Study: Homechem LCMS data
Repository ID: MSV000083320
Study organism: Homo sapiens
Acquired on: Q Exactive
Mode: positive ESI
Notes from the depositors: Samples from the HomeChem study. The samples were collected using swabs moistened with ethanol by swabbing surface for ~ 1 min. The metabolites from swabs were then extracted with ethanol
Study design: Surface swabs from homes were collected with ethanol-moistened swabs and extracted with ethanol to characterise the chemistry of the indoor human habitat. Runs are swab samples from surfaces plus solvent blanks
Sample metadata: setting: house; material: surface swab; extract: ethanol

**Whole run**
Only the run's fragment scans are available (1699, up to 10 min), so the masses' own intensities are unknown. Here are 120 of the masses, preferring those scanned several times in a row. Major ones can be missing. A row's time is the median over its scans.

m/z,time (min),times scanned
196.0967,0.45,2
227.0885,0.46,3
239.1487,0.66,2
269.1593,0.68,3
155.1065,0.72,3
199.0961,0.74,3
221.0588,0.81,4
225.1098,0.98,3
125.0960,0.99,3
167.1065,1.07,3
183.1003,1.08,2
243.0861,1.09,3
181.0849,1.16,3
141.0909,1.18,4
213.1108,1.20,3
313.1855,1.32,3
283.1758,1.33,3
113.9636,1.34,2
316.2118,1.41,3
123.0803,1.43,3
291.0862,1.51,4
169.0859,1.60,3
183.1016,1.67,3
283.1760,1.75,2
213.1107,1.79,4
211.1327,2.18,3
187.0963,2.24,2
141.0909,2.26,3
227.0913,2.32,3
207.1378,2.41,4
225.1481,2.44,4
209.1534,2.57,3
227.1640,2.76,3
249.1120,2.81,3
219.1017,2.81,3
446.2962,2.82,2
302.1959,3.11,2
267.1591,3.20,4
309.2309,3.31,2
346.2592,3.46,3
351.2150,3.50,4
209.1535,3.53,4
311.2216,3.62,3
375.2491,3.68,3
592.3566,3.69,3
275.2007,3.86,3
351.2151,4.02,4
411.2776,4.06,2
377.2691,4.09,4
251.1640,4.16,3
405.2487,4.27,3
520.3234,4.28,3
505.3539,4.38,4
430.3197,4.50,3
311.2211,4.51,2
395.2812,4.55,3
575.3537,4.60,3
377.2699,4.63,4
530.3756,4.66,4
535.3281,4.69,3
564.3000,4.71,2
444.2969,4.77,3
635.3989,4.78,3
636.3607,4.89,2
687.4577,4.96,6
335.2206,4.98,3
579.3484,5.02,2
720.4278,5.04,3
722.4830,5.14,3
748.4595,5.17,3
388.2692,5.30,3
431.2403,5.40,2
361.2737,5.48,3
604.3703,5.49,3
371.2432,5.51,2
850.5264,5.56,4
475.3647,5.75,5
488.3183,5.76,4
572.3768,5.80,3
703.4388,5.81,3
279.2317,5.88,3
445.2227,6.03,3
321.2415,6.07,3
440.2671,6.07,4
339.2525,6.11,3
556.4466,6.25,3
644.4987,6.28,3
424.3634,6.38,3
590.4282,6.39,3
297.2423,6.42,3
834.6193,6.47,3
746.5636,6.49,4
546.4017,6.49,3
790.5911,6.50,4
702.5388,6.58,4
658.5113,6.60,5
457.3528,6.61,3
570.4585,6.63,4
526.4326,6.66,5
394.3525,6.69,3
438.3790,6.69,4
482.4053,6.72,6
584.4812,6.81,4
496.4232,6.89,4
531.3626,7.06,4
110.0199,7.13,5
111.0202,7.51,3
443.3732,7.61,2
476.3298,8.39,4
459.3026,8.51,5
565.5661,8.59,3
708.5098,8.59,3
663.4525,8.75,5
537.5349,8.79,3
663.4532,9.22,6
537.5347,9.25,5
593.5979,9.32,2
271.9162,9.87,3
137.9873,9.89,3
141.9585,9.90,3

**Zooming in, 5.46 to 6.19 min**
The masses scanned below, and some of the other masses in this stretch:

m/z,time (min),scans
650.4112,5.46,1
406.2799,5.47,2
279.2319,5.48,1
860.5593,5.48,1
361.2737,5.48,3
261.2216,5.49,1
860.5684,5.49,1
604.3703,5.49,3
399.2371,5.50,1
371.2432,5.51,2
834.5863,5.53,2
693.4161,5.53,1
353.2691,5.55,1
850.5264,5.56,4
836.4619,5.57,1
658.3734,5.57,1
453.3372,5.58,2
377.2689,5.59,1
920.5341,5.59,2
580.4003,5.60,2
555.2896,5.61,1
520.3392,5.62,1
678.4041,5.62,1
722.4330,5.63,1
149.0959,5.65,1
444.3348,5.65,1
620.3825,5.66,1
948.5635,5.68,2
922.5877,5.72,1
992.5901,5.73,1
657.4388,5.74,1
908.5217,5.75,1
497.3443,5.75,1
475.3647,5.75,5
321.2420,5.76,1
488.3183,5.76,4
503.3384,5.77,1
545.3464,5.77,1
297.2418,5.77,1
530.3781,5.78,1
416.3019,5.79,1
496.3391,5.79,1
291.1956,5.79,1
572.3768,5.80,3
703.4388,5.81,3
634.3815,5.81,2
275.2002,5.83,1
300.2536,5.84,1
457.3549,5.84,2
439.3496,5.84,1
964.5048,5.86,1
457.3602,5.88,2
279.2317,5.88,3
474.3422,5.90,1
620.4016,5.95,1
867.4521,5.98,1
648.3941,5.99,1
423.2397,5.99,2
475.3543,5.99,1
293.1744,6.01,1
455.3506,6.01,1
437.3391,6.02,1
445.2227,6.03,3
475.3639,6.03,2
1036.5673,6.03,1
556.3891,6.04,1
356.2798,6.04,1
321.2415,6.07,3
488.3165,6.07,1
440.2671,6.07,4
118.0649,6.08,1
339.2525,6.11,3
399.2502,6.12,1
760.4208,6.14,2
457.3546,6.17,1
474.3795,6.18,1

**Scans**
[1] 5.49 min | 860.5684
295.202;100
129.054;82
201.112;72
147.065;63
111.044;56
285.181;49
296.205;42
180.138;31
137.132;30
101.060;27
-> By mass alone: 137.132 C10H17+, 129.054 C6H9O3+, 111.044 C6H7O2+, 101.060 C5H9O2+. No confident formula. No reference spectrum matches.

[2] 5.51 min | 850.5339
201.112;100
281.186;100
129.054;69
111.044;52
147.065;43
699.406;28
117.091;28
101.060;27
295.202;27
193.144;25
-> By mass alone: 129.054 C6H9O3+, 117.091 C6H13O2+, 111.044 C6H7O2+, 101.060 C5H9O2+. No confident formula. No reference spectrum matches.

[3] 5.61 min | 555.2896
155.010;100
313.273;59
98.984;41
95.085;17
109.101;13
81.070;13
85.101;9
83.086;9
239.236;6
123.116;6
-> Likely the lipid LPI 16:0 (C25H49O12P, [M+H-H2O]+).
Annotated peaks:
313.273 C19H37O3+
239.236 C16H31O+
155.010 C3H8O5P+
123.116 C9H15+
109.101 C8H13+
98.984 H4O4P+
95.085 C7H11+
85.101 C6H13+
83.086 C6H11+
81.070 C6H9+

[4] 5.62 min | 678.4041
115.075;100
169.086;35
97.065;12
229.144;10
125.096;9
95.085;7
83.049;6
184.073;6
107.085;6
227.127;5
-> C33H60NO13+; most likely C33H56O13 as [M+NH4]+. No structure assigned. A better scan would help confirm this.
Annotated peaks:
229.144 C12H21O4+
227.127 C12H19O4+
169.086 C9H13O3+
125.096 C8H13O+
115.075 C6H11O2+
107.085 C8H11+
97.065 C6H9O+
95.085 C7H11+
83.049 C5H7O+

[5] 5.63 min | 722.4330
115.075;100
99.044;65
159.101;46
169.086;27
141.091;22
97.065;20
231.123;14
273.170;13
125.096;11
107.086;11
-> By mass alone: 159.101 C8H15O3+, 141.091 C8H13O2+, 115.075 C6H11O2+, 107.086 C8H11+, 99.044 C5H7O2+, 97.065 C6H9O+. Candidate ion formulas, none certain: C35H64NO14+ 0.38. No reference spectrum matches.

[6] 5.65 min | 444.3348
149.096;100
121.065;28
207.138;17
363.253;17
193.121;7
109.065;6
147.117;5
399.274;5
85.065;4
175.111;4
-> By mass alone: 149.096 C10H13O+, 147.117 C11H15+, 121.065 C8H9O+. No confident formula. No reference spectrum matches.

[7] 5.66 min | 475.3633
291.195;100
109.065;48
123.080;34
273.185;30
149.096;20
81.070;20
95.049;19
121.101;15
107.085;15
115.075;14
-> By mass alone: 149.096 C10H13O+, 123.080 C8H11O+, 121.101 C9H13+, 115.075 C6H11O2+, 109.065 C7H9O+, 107.085 C8H11+, 95.049 C6H7O+, 81.070 C6H9+. Candidate ion formulas, none certain: C26H51O7+ 0.41; C27H47N4O3+ 0.25. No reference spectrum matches.

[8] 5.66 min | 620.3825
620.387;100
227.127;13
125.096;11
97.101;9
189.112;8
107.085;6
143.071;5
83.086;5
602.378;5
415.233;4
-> By mass alone: 143.071 C7H11O3+, 107.085 C8H11+, 97.101 C7H13+, 83.086 C6H11+. No confident formula. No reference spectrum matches.

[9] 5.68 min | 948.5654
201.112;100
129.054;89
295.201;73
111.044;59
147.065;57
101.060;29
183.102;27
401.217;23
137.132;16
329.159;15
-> By mass alone: 137.132 C10H17+, 129.054 C6H9O3+, 111.044 C6H7O2+, 101.060 C5H9O2+. No confident formula. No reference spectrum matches.

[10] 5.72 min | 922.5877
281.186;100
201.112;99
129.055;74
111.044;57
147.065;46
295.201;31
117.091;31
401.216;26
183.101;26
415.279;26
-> By mass alone: 129.055 C6H9O3+, 117.091 C6H13O2+, 111.044 C6H7O2+. No confident formula. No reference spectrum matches.

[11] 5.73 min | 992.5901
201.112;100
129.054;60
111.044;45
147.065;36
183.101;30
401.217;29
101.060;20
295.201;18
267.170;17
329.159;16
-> By mass alone: 129.054 C6H9O3+, 111.044 C6H7O2+, 101.060 C5H9O2+. No confident formula. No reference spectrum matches.

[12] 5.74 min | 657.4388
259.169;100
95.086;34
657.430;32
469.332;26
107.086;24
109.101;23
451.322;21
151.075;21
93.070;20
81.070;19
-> By mass alone: 109.101 C8H13+, 107.086 C8H11+, 95.086 C7H11+, 93.070 C7H9+, 81.070 C6H9+. Candidate ion formulas, none certain: C39H61O8+ 0.49; C38H62N2O5P+ 0.22. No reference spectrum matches.

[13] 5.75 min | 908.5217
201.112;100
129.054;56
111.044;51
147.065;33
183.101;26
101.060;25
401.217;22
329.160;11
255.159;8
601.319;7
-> C44H78NO18+; most likely C44H74O18 as [M+NH4]+. No structure assigned.
Annotated peaks:
601.319 C30H49O12+
401.217 C20H33O8+
329.160 C16H25O7+
255.159 C14H23O4+
201.112 C10H17O4+
183.101 C10H15O3+
147.065 C6H11O4+
129.054 C6H9O3+
111.044 C6H7O2+
101.060 C5H9O2+

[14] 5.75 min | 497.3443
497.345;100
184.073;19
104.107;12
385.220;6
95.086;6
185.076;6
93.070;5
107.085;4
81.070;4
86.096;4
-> Ion formula probably C24H51NO7P+. What was isolated is the M+1 isotope of that ion.

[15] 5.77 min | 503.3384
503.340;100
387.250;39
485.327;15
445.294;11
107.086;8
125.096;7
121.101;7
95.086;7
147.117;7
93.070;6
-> Mass differences fit H2O to 485.327. By mass alone: 147.117 C11H15+, 125.096 C8H13O+, 121.101 C9H13+, 107.086 C8H11+, 95.086 C7H11+, 93.070 C7H9+. No confident formula. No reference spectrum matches.

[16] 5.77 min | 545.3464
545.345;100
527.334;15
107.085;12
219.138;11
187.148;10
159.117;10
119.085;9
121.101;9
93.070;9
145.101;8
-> C30H50NaO7+; most likely C30H50O7 as [M+Na]+. No structure assigned.
Annotated peaks:
545.345 C30H50NaO7+ precursor
527.334 C30H48NaO6+ (H2O lost)
219.138 C14H19O2+
187.148 C14H19+
159.117 C12H15+
145.101 C11H13+
121.101 C9H13+
119.085 C9H11+
107.085 C8H11+
93.070 C7H9+

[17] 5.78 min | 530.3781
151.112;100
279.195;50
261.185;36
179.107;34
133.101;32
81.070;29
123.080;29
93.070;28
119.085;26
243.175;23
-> By mass alone: 151.112 C10H15O+, 133.101 C10H13+, 123.080 C8H11O+, 119.085 C9H11+, 93.070 C7H9+, 81.070 C6H9+. No confident formula. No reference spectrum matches.

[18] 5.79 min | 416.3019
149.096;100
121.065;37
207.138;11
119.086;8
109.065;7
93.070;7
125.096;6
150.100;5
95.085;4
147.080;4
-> Ion formula probably C22H42NO6+.
Annotated peaks:
207.138 C13H19O2+
149.096 C10H13O+
147.080 C10H11O+
125.096 C8H13O+
121.065 C8H9O+
119.086 C9H11+
109.065 C7H9O+
95.085 C7H11+
93.070 C7H9+

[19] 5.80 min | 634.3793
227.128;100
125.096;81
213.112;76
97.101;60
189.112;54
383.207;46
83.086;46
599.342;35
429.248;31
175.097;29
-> C31H56NO12+; most likely C31H52O12 as [M+NH4]+. No structure assigned.
Annotated peaks:
599.342 C31H51O11+ (H2O + NH3 lost)
429.248 C22H37O8+
383.207 C20H31O7+
227.128 C12H19O4+
213.112 C11H17O4+
189.112 C9H17O4+
175.097 C8H15O4+
125.096 C8H13O+
97.101 C7H13+
83.086 C6H11+

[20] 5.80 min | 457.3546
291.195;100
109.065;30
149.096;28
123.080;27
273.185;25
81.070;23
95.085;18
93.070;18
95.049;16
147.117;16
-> By mass alone: 149.096 C10H13O+, 147.117 C11H15+, 123.080 C8H11O+, 109.065 C7H9O+, 95.085 C7H11+, 95.049 C6H7O+, 93.070 C7H9+, 81.070 C6H9+. No confident formula. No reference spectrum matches.

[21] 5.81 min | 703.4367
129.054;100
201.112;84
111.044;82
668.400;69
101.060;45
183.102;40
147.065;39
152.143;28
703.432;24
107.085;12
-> Mass differences fit H2O + NH3 to 668.400. By mass alone: 152.143 C10H18N+, 111.044 C6H7O2+, 107.085 C8H11+, 101.060 C5H9O2+. Candidate ion formulas, none certain: C35H63N2O12+ 0.27. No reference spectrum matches.

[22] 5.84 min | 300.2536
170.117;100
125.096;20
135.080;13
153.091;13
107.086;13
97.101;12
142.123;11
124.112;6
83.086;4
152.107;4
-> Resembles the [M+H]+ spectrum of Dibutyl nonanedioate (CCCCOC(=O)CCCCCCCC(=O)OCCCC, m/z 301.2373); the precursor differs by +HN -O. 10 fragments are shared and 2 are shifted. Formula C17H33NO3, [M+H]+. Treat the relationship as a lead only.
Annotated peaks:
170.117 C9H16NO2+ (C8H18O lost)
153.091 C9H13O2+
152.107 C9H14NO+
142.123 C8H16NO+ (C9H18O2 lost)
135.080 C9H11O+
125.096 C8H13O+ (C9H21NO2 lost)
124.112 C8H14N+ (C9H20O3 lost)
107.086 C8H11+
97.101 C7H13+
83.086 C6H11+

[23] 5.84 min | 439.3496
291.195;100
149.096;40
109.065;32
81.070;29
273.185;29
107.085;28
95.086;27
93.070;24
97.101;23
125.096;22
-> By mass alone: 149.096 C10H13O+, 125.096 C8H13O+, 109.065 C7H9O+, 107.085 C8H11+, 97.101 C7H13+, 95.086 C7H11+, 93.070 C7H9+, 81.070 C6H9+. No confident formula. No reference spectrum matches.

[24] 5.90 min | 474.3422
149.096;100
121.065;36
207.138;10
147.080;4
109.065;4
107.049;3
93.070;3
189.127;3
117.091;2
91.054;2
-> Level 4: C25H48NO7+.
Annotated peaks:
207.138 C13H19O2+
149.096 C10H13O+
147.080 C10H11O+
121.065 C8H9O+
109.065 C7H9O+

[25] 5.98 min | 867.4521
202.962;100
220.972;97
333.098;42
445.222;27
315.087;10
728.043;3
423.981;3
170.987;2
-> Ion formula probably C40H76NaO14S2+.

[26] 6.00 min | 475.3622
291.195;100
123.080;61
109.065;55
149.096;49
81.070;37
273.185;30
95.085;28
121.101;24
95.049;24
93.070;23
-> By mass alone: 149.096 C10H13O+, 123.080 C8H11O+, 121.101 C9H13+, 109.065 C7H9O+, 95.085 C7H11+, 95.049 C6H7O+, 93.070 C7H9+, 81.070 C6H9+. Candidate ion formulas, none certain: C26H51O7+ 0.47. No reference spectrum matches.

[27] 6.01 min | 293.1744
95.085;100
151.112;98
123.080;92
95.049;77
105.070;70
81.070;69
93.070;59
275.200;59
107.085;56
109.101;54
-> C17H25O4+; most likely C17H24O4 as [M+H]+. No structure assigned.
Annotated peaks:
151.112 C10H15O+ (C7H10O3 lost)
123.080 C8H11O+ (C9H14O3 lost)
109.101 C8H13+ (C9H12O4 lost)
107.085 C8H11+ (C9H14O4 lost)
105.070 C8H9+ (C9H16O4 lost)
95.085 C7H11+ (C10H14O4 lost)
95.049 C6H7O+ (C11H18O3 lost)
93.070 C7H9+
81.070 C6H9+

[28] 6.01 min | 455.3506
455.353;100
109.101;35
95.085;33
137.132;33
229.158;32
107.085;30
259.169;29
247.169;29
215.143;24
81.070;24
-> Ion formula C30H47O3+; adduct and structure open. Likely class: Prenol lipids.
Annotated peaks:
455.353 C30H47O3+ precursor
259.169 C17H23O2+ (C13H24O lost)
247.169 C16H23O2+
229.158 C16H21O+
215.143 C15H19O+
137.132 C10H17+
109.101 C8H13+
107.085 C8H11+
95.085 C7H11+
81.070 C6H9+

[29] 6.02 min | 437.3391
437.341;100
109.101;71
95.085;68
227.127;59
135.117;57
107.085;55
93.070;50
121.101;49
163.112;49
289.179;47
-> Ion formula C30H45O2+; adduct and structure open.
Annotated peaks:
437.341 C30H45O2+ precursor
163.112 C11H15O+
135.117 C10H15+
121.101 C9H13+
109.101 C8H13+
107.085 C8H11+
95.085 C7H11+
93.070 C7H9+

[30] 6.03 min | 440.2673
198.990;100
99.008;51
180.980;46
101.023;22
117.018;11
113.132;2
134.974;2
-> [M+NH4]+ of C20H38O7S. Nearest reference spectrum Docusate, O=S(=O)(O)C(CC(=O)OCC(CC)CCCC)C(=O)OCC(CC)CCCC; the fit is partial, so an isomer is as likely.
Annotated peaks:
198.990 C4H7O7S+
180.980 C4H5O6S+
117.018 C4H5O4+
101.023 C4H5O3+
99.008 C4H3O3+

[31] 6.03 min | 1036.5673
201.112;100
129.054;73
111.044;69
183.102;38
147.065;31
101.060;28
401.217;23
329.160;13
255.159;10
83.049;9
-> C50H86NO21+; most likely C50H82O21 as [M+NH4]+. No structure assigned.
Annotated peaks:
401.217 C20H33O8+
329.160 C16H25O7+
255.159 C14H23O4+
201.112 C10H17O4+
183.102 C10H15O3+
147.065 C6H11O4+
129.054 C6H9O3+
111.044 C6H7O2+
101.060 C5H9O2+
83.049 C5H7O+

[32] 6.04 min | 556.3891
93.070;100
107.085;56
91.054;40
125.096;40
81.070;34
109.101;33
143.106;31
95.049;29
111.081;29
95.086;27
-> By mass alone: 143.106 C8H15O2+, 125.096 C8H13O+, 111.081 C7H11O+, 109.101 C8H13+, 107.085 C8H11+, 95.086 C7H11+, 95.049 C6H7O+, 93.070 C7H9+, 91.054 C7H7+, 81.070 C6H9+. Commonly read as 91.054 (benzyl or tropylium), though other structures fit. Candidate ion formulas, none certain: C36H50N3O2+ 0.26. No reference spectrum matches.

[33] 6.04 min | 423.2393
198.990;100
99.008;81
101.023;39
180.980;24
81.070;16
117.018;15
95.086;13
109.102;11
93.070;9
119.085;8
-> Ion formula probably C20H39O7S+. A better scan would help confirm this.
Annotated peaks:
198.990 C4H7O7S+
180.980 C4H5O6S+
119.085 C9H11+
117.018 C4H5O4+
109.102 C8H13+
101.023 C4H5O3+
99.008 C4H3O3+
95.086 C7H11+
93.070 C7H9+
81.070 C6H9+
Ranked candidates for C20H38O7S [M+H]+:
Docusate, CCCCC(CC)COC(=O)CC(C(=O)OCC(CC)CCCC)S(=O)(=O)O 0.20
1,4-di(octan-3-yloxy)-1,4-dioxobutane-2-sulfonic acid, CCCCCC(CC)OC(=O)CC(C(=O)OC(CC)CCCCC)S(=O)(=O)O 0.03
CC(C)CCCC(C)OC(=O)CC(C(=O)OC(C)CCCC(C)C)S(=O)(=O)O 0.03
1,4-dioctoxy-1,4-dioxobutane-2-sulfonic acid, CCCCCCCCOC(=O)CC(C(=O)OCCCCCCCC)S(=O)(=O)O 0.03
not listed 0.71

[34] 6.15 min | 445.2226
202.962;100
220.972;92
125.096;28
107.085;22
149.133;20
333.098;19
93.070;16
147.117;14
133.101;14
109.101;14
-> Appears at about the same time as scan 30, and together they fit one molecule, C20H38O7S, as [M+NH4]+ there and [M+Na]+ here. [M+Na]+ of C20H38O7S; a weak lead is Docusate, CCCCC(CC)COC(=O)CC(C(=O)OCC(CC)CCCC)S(=O)(=O)O or something close to it.
Annotated peaks:
333.098 C12H22NaO7S+ (C8H16 lost)
220.972 C4H6NaO7S+
202.962 C4H4NaO6S+
149.133 C11H17+
147.117 C11H15+
133.101 C10H13+
125.096 C8H13O+
109.101 C8H13+
107.085 C8H11+
93.070 C7H9+
Ranked candidates for C20H38O7S [M+Na]+:
Docusate, CCCCC(CC)COC(=O)CC(C(=O)OCC(CC)CCCC)S(=O)(=O)O 0.30
1,4-di(octan-3-yloxy)-1,4-dioxobutane-2-sulfonic acid, CCCCCC(CC)OC(=O)CC(C(=O)OC(CC)CCCCC)S(=O)(=O)O 0.05
1,4-di(octan-2-yloxy)-1,4-dioxobutane-2-sulfonic acid, CCCCCCC(C)OC(=O)CC(C(=O)OC(C)CCCCCC)S(=O)(=O)O 0.04
CCCCCC(C)(C)OC(=O)CC(C(=O)OC(C)(C)CCCCC)S(=O)(=O)O 0.04
not listed 0.57

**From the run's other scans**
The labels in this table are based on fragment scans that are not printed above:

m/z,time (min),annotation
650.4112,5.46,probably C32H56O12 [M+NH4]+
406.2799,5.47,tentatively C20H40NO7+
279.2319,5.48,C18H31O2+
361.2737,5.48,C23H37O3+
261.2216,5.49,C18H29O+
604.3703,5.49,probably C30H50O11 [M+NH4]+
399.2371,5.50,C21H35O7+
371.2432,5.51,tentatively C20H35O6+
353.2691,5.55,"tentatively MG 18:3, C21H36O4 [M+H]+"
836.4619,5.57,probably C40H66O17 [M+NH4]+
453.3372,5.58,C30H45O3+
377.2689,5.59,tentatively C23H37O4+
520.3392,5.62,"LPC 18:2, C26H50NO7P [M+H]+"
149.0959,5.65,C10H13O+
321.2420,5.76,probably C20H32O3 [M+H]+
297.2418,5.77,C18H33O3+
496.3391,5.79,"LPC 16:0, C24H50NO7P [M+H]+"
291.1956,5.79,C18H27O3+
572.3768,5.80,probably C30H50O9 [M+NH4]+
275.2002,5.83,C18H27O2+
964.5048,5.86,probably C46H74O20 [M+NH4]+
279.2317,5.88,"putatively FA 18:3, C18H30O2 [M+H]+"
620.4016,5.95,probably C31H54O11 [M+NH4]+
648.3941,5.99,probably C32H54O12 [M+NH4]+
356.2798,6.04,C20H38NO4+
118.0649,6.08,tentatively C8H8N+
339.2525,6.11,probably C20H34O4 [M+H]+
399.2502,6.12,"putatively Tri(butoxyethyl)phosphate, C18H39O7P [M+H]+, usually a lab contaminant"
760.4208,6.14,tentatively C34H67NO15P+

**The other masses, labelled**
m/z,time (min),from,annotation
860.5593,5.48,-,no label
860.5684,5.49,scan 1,no label
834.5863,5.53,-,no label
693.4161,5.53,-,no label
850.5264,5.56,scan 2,no label
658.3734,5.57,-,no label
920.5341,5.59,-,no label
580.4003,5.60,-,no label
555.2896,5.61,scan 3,"likely LPI 16:0, C25H49O12P [M+H-H2O]+"
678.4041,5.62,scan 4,probably C33H56O13 [M+NH4]+
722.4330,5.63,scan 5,no label
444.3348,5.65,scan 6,no label
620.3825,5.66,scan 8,no label
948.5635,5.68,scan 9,no label
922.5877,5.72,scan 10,no label
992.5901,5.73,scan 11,no label
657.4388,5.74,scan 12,no label
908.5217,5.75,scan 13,probably C44H74O18 [M+NH4]+
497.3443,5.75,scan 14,perhaps an isotope peak of C24H51NO7P+
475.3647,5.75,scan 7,no label
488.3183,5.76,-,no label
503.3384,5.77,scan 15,no label
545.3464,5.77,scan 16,probably C30H50O7 [M+Na]+
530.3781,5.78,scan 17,no label
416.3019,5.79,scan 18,tentatively C22H42NO6+
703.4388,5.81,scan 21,no label
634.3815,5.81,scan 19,probably C31H52O12 [M+NH4]+
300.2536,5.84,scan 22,probably C17H33NO3 [M+H]+
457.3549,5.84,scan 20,no label
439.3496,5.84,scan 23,no label
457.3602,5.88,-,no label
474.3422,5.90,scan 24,C25H48NO7+
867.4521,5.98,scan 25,tentatively C40H76NaO14S2+
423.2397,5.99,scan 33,tentatively C20H39O7S+
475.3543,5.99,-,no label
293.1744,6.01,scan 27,probably C17H24O4 [M+H]+
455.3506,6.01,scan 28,C30H47O3+
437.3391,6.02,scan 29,C30H45O2+
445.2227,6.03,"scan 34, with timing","probably [M+Na]+ of the molecule that gives 440.2671 (tentatively Docusate or an isomer), usually a lab contaminant"
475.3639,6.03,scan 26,no label
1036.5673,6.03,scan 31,probably C50H82O21 [M+NH4]+
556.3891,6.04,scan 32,no label
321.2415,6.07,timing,probably [M+H-H2O]+ of the molecule that gives 339.2525 (C20H34O4)
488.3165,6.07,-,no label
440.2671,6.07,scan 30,"tentatively Docusate or an isomer, C20H38O7S [M+NH4]+, usually a lab contaminant"
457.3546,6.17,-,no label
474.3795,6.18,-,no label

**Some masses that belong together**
- At 6.07 min, 2 masses probably come from one molecule, tentatively Docusate or an isomer (C20H38O7S), usually a lab contaminant: 440.2671 [M+NH4]+ and 445.2227 [M+Na]+.
- At 6.11 min, 2 masses probably come from one molecule, C20H34O4: 339.2525 [M+H]+ and 321.2415 [M+H-H2O]+.